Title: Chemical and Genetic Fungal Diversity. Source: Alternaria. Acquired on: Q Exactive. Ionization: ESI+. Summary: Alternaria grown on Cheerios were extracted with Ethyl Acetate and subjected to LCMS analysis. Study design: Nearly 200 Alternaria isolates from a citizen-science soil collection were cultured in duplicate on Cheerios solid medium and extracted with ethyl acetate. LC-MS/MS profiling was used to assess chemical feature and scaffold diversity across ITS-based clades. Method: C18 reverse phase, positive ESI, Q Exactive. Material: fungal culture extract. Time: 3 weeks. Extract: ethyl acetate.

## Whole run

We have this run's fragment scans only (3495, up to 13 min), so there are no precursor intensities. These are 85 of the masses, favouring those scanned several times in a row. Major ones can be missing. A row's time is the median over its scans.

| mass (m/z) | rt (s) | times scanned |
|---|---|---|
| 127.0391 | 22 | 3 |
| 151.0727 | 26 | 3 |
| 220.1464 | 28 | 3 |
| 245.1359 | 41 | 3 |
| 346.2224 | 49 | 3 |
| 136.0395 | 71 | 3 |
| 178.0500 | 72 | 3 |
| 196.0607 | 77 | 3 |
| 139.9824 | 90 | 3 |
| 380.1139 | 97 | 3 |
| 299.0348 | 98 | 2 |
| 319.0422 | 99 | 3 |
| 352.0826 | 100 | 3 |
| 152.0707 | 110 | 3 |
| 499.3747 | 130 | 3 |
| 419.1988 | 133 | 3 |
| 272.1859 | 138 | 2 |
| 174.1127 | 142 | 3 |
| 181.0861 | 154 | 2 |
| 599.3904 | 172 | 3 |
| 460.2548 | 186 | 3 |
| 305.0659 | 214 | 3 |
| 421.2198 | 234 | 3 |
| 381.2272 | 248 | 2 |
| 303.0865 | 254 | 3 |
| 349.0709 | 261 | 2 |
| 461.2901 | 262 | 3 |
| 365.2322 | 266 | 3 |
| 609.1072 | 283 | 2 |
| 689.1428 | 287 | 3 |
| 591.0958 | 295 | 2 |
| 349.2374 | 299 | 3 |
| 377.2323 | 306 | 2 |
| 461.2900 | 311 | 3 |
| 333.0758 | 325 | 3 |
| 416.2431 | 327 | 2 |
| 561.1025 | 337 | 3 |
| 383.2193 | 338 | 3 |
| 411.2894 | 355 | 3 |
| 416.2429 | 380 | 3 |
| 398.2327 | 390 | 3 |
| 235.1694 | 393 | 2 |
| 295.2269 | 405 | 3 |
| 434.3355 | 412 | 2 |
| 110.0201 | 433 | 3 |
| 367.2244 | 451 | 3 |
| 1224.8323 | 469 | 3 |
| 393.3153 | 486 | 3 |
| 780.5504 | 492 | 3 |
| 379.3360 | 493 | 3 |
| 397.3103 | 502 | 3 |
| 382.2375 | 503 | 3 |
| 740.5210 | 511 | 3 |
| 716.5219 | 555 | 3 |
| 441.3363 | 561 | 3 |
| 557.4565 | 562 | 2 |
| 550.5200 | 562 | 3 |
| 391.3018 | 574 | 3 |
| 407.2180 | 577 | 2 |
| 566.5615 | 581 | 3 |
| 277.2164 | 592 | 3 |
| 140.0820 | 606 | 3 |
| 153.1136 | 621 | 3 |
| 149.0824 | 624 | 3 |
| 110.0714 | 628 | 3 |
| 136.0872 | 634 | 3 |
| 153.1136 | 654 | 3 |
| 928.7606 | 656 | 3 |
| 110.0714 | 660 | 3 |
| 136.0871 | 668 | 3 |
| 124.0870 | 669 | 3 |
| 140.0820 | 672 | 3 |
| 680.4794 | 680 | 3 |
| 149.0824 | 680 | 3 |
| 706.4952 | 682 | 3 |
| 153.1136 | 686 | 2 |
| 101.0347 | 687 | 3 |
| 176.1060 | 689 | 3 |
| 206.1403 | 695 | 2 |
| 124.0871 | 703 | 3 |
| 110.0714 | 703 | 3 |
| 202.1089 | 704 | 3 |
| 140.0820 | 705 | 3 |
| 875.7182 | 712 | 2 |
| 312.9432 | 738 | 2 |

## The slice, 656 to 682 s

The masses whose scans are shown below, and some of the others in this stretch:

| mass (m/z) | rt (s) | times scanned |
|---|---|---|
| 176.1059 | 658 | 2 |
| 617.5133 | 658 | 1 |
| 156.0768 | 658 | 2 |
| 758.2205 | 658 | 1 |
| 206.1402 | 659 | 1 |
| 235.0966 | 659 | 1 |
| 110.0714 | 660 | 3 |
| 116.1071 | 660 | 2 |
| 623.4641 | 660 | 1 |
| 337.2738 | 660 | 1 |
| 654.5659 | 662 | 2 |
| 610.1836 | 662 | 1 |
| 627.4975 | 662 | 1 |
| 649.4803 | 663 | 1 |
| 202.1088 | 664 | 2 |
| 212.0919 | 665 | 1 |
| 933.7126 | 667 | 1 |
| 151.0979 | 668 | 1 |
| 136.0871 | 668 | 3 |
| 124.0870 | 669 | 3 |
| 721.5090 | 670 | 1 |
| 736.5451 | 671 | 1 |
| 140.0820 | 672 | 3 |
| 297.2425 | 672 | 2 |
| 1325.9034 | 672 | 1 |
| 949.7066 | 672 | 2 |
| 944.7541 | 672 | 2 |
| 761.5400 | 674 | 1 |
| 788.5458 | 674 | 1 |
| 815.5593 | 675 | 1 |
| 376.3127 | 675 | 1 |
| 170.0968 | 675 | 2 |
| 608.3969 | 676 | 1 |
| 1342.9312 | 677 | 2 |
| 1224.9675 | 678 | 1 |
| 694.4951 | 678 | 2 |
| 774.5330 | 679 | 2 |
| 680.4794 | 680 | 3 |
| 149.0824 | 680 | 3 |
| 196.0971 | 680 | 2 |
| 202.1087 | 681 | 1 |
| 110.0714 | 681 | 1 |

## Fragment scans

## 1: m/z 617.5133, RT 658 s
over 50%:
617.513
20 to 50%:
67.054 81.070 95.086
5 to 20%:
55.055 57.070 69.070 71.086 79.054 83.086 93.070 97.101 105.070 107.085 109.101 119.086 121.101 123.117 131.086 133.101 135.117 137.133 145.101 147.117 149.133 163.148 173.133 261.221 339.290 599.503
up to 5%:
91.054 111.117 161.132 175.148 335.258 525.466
Tentative composition C39H69O5+.
Assigned peaks: 55.055 C4H7+ | 57.070 C4H9+ | 67.054 C5H7+ | 69.070 C5H9+ | 71.086 C5H11+ | 79.054 C6H7+ | 81.070 C6H9+ | 83.086 C6H11+ | 91.054 C7H7+ | 93.070 C7H9+ | 95.086 C7H11+ | 97.101 C7H13+ | 105.070 C8H9+ | 107.085 C8H11+ | 109.101 C8H13+ | 111.117 C8H15+ | 119.086 C9H11+ | 123.117 C9H15+ | 131.086 C10H11+ | 133.101 C10H13+ | 135.117 C10H15+ | 137.133 C10H17+ | 145.101 C11H13+ | 147.117 C11H15+ | 149.133 C11H17+ | 161.132 C12H17+ | 163.148 C12H19+ | 173.133 C13H17+ | 175.148 C13H19+ | 261.221 C18H29O+ | 335.258 C21H35O3+ | 339.290 C21H39O3+ | 525.466 C36H61O2+ (loss of C3H8O3) | 599.503 C39H67O4+ (loss of H2O) | 617.513 C39H69O5+ precursor

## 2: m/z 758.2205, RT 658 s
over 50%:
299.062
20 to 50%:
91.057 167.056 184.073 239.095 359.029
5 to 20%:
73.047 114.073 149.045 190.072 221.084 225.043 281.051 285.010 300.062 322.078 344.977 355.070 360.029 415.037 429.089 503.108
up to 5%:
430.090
Likely siloxane background ion. Confidence 0.95.

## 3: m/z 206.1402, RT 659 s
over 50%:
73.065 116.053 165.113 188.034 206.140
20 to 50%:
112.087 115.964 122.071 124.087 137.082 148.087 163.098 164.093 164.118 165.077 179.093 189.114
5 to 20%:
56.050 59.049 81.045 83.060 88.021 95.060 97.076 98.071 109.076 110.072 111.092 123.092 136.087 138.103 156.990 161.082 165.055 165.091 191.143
Ion formula C10H16N5+; adduct and structure open. This ion alone may not settle the call. Confidence 0.97.
Assigned peaks: 56.050 C3H6N+ | 81.045 C4H5N2+ | 83.060 C4H7N2+ | 95.060 C5H7N2+ | 97.076 C5H9N2+ | 98.071 C4H8N3+ | 109.076 C6H9N2+ (loss of C4H7N3) | 110.072 C5H8N3+ (loss of C5H8N2) | 111.092 C6H11N2+ (loss of C4H5N3) | 112.087 C5H10N3+ (loss of C5H6N2) | 122.071 C6H8N3+ (loss of C4H8N2) | 123.092 C7H11N2+ (loss of C3H5N3) | 124.087 C6H10N3+ (loss of C4H6N2) | 136.087 C7H10N3+ (loss of C3H6N2) | 137.082 C6H9N4+ (loss of C4H7N) | 138.103 C7H12N3+ (loss of C3H4N2) | 148.087 C8H10N3+ (loss of C2H6N2) | 161.082 C8H9N4+ (loss of C2H7N) | 163.098 C8H11N4+ (loss of C2H5N) | 164.093 C7H10N5+ (loss of C3H6) | 164.118 C9H14N3+ (loss of CH2N2) | 165.113 C8H13N4+ (loss of C2H3N) | 189.114 C10H13N4+ (loss of NH3) | 206.140 C10H16N5+ precursor

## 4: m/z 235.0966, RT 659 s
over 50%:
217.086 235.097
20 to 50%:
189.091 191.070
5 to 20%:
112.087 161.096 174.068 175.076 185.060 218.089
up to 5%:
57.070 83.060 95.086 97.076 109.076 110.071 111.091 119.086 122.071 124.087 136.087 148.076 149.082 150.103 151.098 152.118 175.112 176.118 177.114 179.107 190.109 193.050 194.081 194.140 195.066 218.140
C13H15O4+; most likely C13H14O4 as [M+H]+. No structure assigned. Confidence 0.80.
Assigned peaks: 57.070 C4H9+ | 95.086 C7H11+ | 119.086 C9H11+ | 161.096 C11H13O+ (loss of C2H2O3) | 175.076 C11H11O2+ (loss of C2H4O2) | 179.107 C11H15O2+ (loss of C2O2) | 185.060 C12H9O2+ | 189.091 C12H13O2+ (loss of CH2O2) | 191.070 C11H11O3+ (loss of C2H4O) | 193.050 C10H9O4+ (loss of C3H6) | 195.066 C10H11O4+ (loss of C3H4) | 217.086 C13H13O3+ (loss of H2O) | 235.097 C13H15O4+ precursor

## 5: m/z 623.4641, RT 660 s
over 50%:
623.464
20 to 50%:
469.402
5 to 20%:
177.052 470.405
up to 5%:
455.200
Tentative composition C38H64NaO5+. This ion alone may not settle the call. Confidence 0.76.
Assigned peaks: 177.052 C8H10NaO3+ | 469.402 C30H54NaO2+ | 623.464 C38H64NaO5+ precursor

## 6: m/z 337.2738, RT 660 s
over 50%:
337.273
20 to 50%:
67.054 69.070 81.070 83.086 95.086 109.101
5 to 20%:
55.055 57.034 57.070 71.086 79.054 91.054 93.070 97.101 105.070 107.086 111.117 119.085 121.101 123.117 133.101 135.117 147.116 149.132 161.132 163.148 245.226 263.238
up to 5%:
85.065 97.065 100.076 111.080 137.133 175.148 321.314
Probably MG 18:2, C21H38O4, as [M+H-H2O]+. Confidence 0.70.
Assigned peaks: 55.055 C4H7+ | 57.034 C3H5O+ | 57.070 C4H9+ | 67.054 C5H7+ | 69.070 C5H9+ | 71.086 C5H11+ | 79.054 C6H7+ | 81.070 C6H9+ | 83.086 C6H11+ | 85.065 C5H9O+ | 91.054 C7H7+ | 93.070 C7H9+ | 95.086 C7H11+ | 97.065 C6H9O+ | 97.101 C7H13+ | 105.070 C8H9+ | 107.086 C8H11+ | 109.101 C8H13+ | 111.080 C7H11O+ | 111.117 C8H15+ | 119.085 C9H11+ | 123.117 C9H15+ | 133.101 C10H13+ | 135.117 C10H15+ | 137.133 C10H17+ | 147.116 C11H15+ | 149.132 C11H17+ | 161.132 C12H17+ | 163.148 C12H19+ | 175.148 C13H19+ | 245.226 C18H29+ (loss of C3H8O3) | 263.238 C18H31O+ (loss of C3H6O2) | 337.273 C21H37O3+ precursor

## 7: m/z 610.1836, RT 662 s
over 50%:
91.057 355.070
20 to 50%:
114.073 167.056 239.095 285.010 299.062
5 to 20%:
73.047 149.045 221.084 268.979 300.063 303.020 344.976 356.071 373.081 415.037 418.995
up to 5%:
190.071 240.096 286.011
Likely siloxane background ion. Confidence 0.95.

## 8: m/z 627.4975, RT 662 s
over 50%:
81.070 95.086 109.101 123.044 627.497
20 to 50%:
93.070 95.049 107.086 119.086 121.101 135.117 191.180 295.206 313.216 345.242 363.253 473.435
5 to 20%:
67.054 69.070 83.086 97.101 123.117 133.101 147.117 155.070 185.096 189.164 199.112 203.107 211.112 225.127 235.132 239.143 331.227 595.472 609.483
Tentative formulas, best first: C40H67O5+, score 0.78. Top candidate: [M+H]+ of C40H66O5. Under C40H67O5+: peaks explained: 595.472 C39H63O4+, 473.435 C32H57O2+, 363.253 C22H35O4+, 345.242 C22H33O3+, 331.227 C21H31O3+, 313.216 C21H29O2+, 295.206 C21H27O+, 239.143 C17H19O+, 225.127 C16H17O+, 211.112 C15H15O+, 203.107 C13H15O2+, 199.112 C14H15O+, 191.180 C14H23+, 189.164 C14H21+, 185.096 C13H13O+, 155.070 C8H11O3+, 147.117 C11H15+, 135.117 C10H15+, 133.101 C10H13+, 123.117 C9H15+, 123.044 C7H7O2+, 119.086 C9H11+, 109.101 C8H13+, 107.086 C8H11+, 97.101 C7H13+, 95.086 C7H11+, 95.049 C6H7O+, 93.070 C7H9+, 83.086 C6H11+, 81.070 C6H9+, 69.070 C5H9+, 67.054 C5H7+. Mass differences fit CH4O to 595.472.

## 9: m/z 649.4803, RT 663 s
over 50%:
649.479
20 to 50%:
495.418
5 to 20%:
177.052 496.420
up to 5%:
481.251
Tentative composition C37H70KO6+. This ion alone may not settle the call. Confidence 0.55.
Assigned peaks: 495.418 C29H60KO3+ | 649.479 C37H70KO6+ precursor

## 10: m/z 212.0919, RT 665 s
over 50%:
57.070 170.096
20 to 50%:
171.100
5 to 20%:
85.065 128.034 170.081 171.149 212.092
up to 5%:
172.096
Ion formula C10H14NO4+; adduct and structure open. Some main peaks are unassigned, so the spectrum may be mixed.

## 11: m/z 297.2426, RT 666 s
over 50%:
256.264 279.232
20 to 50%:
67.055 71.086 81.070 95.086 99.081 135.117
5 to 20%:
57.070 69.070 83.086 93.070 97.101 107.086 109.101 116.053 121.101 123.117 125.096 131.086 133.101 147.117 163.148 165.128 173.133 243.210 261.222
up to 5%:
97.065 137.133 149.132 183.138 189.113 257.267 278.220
Ion formula C18H33O3+; adduct and structure open. Confidence 1.00.
Assigned peaks: 57.070 C4H9+ | 67.055 C5H7+ | 69.070 C5H9+ | 71.086 C5H11+ | 81.070 C6H9+ | 83.086 C6H11+ | 93.070 C7H9+ | 95.086 C7H11+ | 97.065 C6H9O+ | 97.101 C7H13+ | 99.081 C6H11O+ | 107.086 C8H11+ | 109.101 C8H13+ | 123.117 C9H15+ | 125.096 C8H13O+ | 131.086 C10H11+ | 133.101 C10H13+ | 135.117 C10H15+ | 137.133 C10H17+ | 147.117 C11H15+ | 149.132 C11H17+ | 163.148 C12H19+ | 165.128 C11H17O+ | 183.138 C11H19O2+ | 243.210 C18H27+ (loss of 3 H2O) | 279.232 C18H31O2+ (loss of H2O)

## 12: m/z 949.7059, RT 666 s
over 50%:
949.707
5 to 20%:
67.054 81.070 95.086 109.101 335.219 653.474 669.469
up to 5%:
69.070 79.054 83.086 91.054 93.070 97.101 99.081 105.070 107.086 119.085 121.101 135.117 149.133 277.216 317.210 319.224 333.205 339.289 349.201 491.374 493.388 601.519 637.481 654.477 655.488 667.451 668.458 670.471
Fragments with one fitting formula: 149.133 C11H17+, 135.117 C10H15+, 119.085 C9H11+, 109.101 C8H13+, 107.086 C8H11+, 105.070 C8H9+, 99.081 C6H11O+, 97.101 C7H13+, 95.086 C7H11+, 93.070 C7H9+, 91.054 C7H7+, 83.086 C6H11+, 81.070 C6H9+, 79.054 C6H7+, 69.070 C5H9+, 67.054 C5H7+.

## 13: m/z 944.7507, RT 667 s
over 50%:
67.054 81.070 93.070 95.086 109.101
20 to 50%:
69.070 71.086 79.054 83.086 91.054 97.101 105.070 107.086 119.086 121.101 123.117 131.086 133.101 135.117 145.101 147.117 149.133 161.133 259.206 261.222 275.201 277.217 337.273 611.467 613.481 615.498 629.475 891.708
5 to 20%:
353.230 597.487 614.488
Fragments with one fitting formula: 161.133 C12H17+, 149.133 C11H17+, 147.117 C11H15+, 145.101 C11H13+, 135.117 C10H15+, 133.101 C10H13+, 131.086 C10H11+, 123.117 C9H15+, 119.086 C9H11+, 109.101 C8H13+, 107.086 C8H11+, 105.070 C8H9+, 97.101 C7H13+, 95.086 C7H11+, 93.070 C7H9+, 91.054 C7H7+, 83.086 C6H11+, 81.070 C6H9+, 79.054 C6H7+, 71.086 C5H11+, 69.070 C5H9+, 67.054 C5H7+.

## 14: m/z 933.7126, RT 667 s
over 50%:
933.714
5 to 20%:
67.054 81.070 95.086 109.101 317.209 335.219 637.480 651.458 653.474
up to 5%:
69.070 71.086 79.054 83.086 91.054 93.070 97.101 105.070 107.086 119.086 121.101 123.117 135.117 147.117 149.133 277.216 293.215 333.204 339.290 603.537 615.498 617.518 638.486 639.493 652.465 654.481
Tentative composition C57H98NaO8+.
Assigned peaks: 67.054 C5H7+ | 69.070 C5H9+ | 71.086 C5H11+ | 79.054 C6H7+ | 81.070 C6H9+ | 83.086 C6H11+ | 91.054 C7H7+ | 93.070 C7H9+ | 95.086 C7H11+ | 97.101 C7H13+ | 105.070 C8H9+ | 107.086 C8H11+ | 109.101 C8H13+ | 119.086 C9H11+ | 123.117 C9H15+ | 135.117 C10H15+ | 147.117 C11H15+ | 149.133 C11H17+ | 277.216 C18H29O2+ | 317.209 C18H30NaO3+ | 333.204 C18H30NaO4+ | 335.219 C18H32NaO4+ | 339.290 C21H39O3+ | 603.537 C39H71O4+ | 637.480 C39H66NaO5+ | 651.458 C39H64NaO6+ | 652.465 C39H65NaO6+• | 653.474 C39H66NaO6+ | 933.714 C57H98NaO8+ precursor

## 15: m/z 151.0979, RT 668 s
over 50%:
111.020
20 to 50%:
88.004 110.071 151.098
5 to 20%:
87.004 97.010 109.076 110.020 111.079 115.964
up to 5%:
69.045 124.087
Tentative composition C7H11N4+. Some main peaks are unassigned, so the spectrum may be mixed.

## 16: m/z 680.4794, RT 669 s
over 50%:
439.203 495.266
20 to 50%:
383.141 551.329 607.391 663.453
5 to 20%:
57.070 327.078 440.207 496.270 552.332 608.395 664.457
Likely Tris(2,4-di-tert-butylphenyl)phosphate, CC(C)(C)c1ccc(OP(=O)(Oc2ccc(C(C)(C)C)cc2C(C)(C)C)Oc2ccc(C(C)(C)C)cc2C(C)(C)C)c(C(C)(C)C)c1 (C42H63O4P, [M+NH4]+). Confidence 0.86.
Structure candidates for C42H63O4P [M+NH4]+, most likely first: Tris(2,4-di-tert-butylphenyl)phosphate, CC(C)(C)c1ccc(OP(=O)(Oc2ccc(C(C)(C)C)cc2C(C)(C)C)Oc2ccc(C(C)(C)C)cc2C(C)(C)C)c(C(C)(C)C)c1 (86%) | other (14%)
Assigned peaks: 57.070 C4H9+ | 327.078 C18H16O4P+ | 383.141 C22H24O4P+ | 439.203 C26H32O4P+ | 495.266 C30H40O4P+ | 551.329 C34H48O4P+ | 607.391 C38H56O4P+ (loss of C4H11N) | 663.453 C42H64O4P+ (loss of NH3)

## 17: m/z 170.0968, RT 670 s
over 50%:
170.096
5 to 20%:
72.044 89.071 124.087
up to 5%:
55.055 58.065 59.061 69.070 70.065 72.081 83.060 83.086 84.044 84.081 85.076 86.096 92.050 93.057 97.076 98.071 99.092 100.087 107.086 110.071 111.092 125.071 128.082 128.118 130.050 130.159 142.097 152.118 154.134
Tentative composition C12H12N+.

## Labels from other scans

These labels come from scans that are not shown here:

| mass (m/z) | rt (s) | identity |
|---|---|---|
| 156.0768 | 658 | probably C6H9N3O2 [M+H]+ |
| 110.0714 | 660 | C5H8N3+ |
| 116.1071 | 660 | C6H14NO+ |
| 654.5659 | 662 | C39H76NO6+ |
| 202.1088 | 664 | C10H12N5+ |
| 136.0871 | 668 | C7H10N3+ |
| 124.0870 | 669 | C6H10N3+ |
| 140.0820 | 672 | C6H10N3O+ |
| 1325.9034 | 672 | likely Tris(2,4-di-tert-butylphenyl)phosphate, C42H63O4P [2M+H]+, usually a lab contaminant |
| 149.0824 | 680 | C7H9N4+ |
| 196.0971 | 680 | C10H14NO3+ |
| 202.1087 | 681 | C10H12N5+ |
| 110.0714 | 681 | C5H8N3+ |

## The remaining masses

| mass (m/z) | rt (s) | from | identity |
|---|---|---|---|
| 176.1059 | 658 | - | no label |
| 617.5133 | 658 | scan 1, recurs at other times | tentatively C39H69O5+ (perhaps background, or a peak's tail) |
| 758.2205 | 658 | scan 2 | probably a siloxane background ion |
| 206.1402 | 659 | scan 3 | probably C10H16N5+ |
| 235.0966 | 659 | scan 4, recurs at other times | probably C13H14O4 [M+H]+ (perhaps background, or a peak's tail) |
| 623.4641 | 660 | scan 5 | tentatively C38H64NaO5+ |
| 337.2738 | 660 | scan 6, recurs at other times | likely MG 18:2, C21H38O4 [M+H-H2O]+ (perhaps background, or a peak's tail) |
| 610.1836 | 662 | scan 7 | probably a siloxane background ion |
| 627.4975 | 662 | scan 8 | no label |
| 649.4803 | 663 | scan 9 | tentatively C37H70KO6+ |
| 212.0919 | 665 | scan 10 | probably C10H14NO4+ (the spectrum may be mixed) |
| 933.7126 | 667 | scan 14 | tentatively C57H98NaO8+ |
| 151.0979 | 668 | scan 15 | tentatively C7H11N4+ (the spectrum may be mixed) |
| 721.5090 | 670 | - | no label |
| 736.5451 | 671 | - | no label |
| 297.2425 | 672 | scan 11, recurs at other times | C18H33O3+ (perhaps background, or a peak's tail) |
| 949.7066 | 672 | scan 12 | no label |
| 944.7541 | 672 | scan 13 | no label |
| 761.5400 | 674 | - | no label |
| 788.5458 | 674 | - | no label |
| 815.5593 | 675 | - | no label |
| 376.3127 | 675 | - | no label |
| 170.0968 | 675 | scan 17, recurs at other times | tentatively C12H12N+ (perhaps background, or a peak's tail) |
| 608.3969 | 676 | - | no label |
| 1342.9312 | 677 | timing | probably [2M+NH4]+ of the molecule that gives 1325.9034 (likely Tris(2,4-di-tert-butylphenyl)phosphate), usually a lab contaminant |
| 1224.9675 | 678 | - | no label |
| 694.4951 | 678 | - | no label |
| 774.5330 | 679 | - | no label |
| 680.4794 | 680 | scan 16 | likely Tris(2,4-di-tert-butylphenyl)phosphate, C42H63O4P [M+NH4]+, usually a lab contaminant |

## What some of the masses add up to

- At 672 s, 2 masses probably come from one molecule, likely Tris(2,4-di-tert-butylphenyl)phosphate (C42H63O4P), usually a lab contaminant: 1325.9034 [2M+H]+ and 1342.9312 [2M+NH4]+.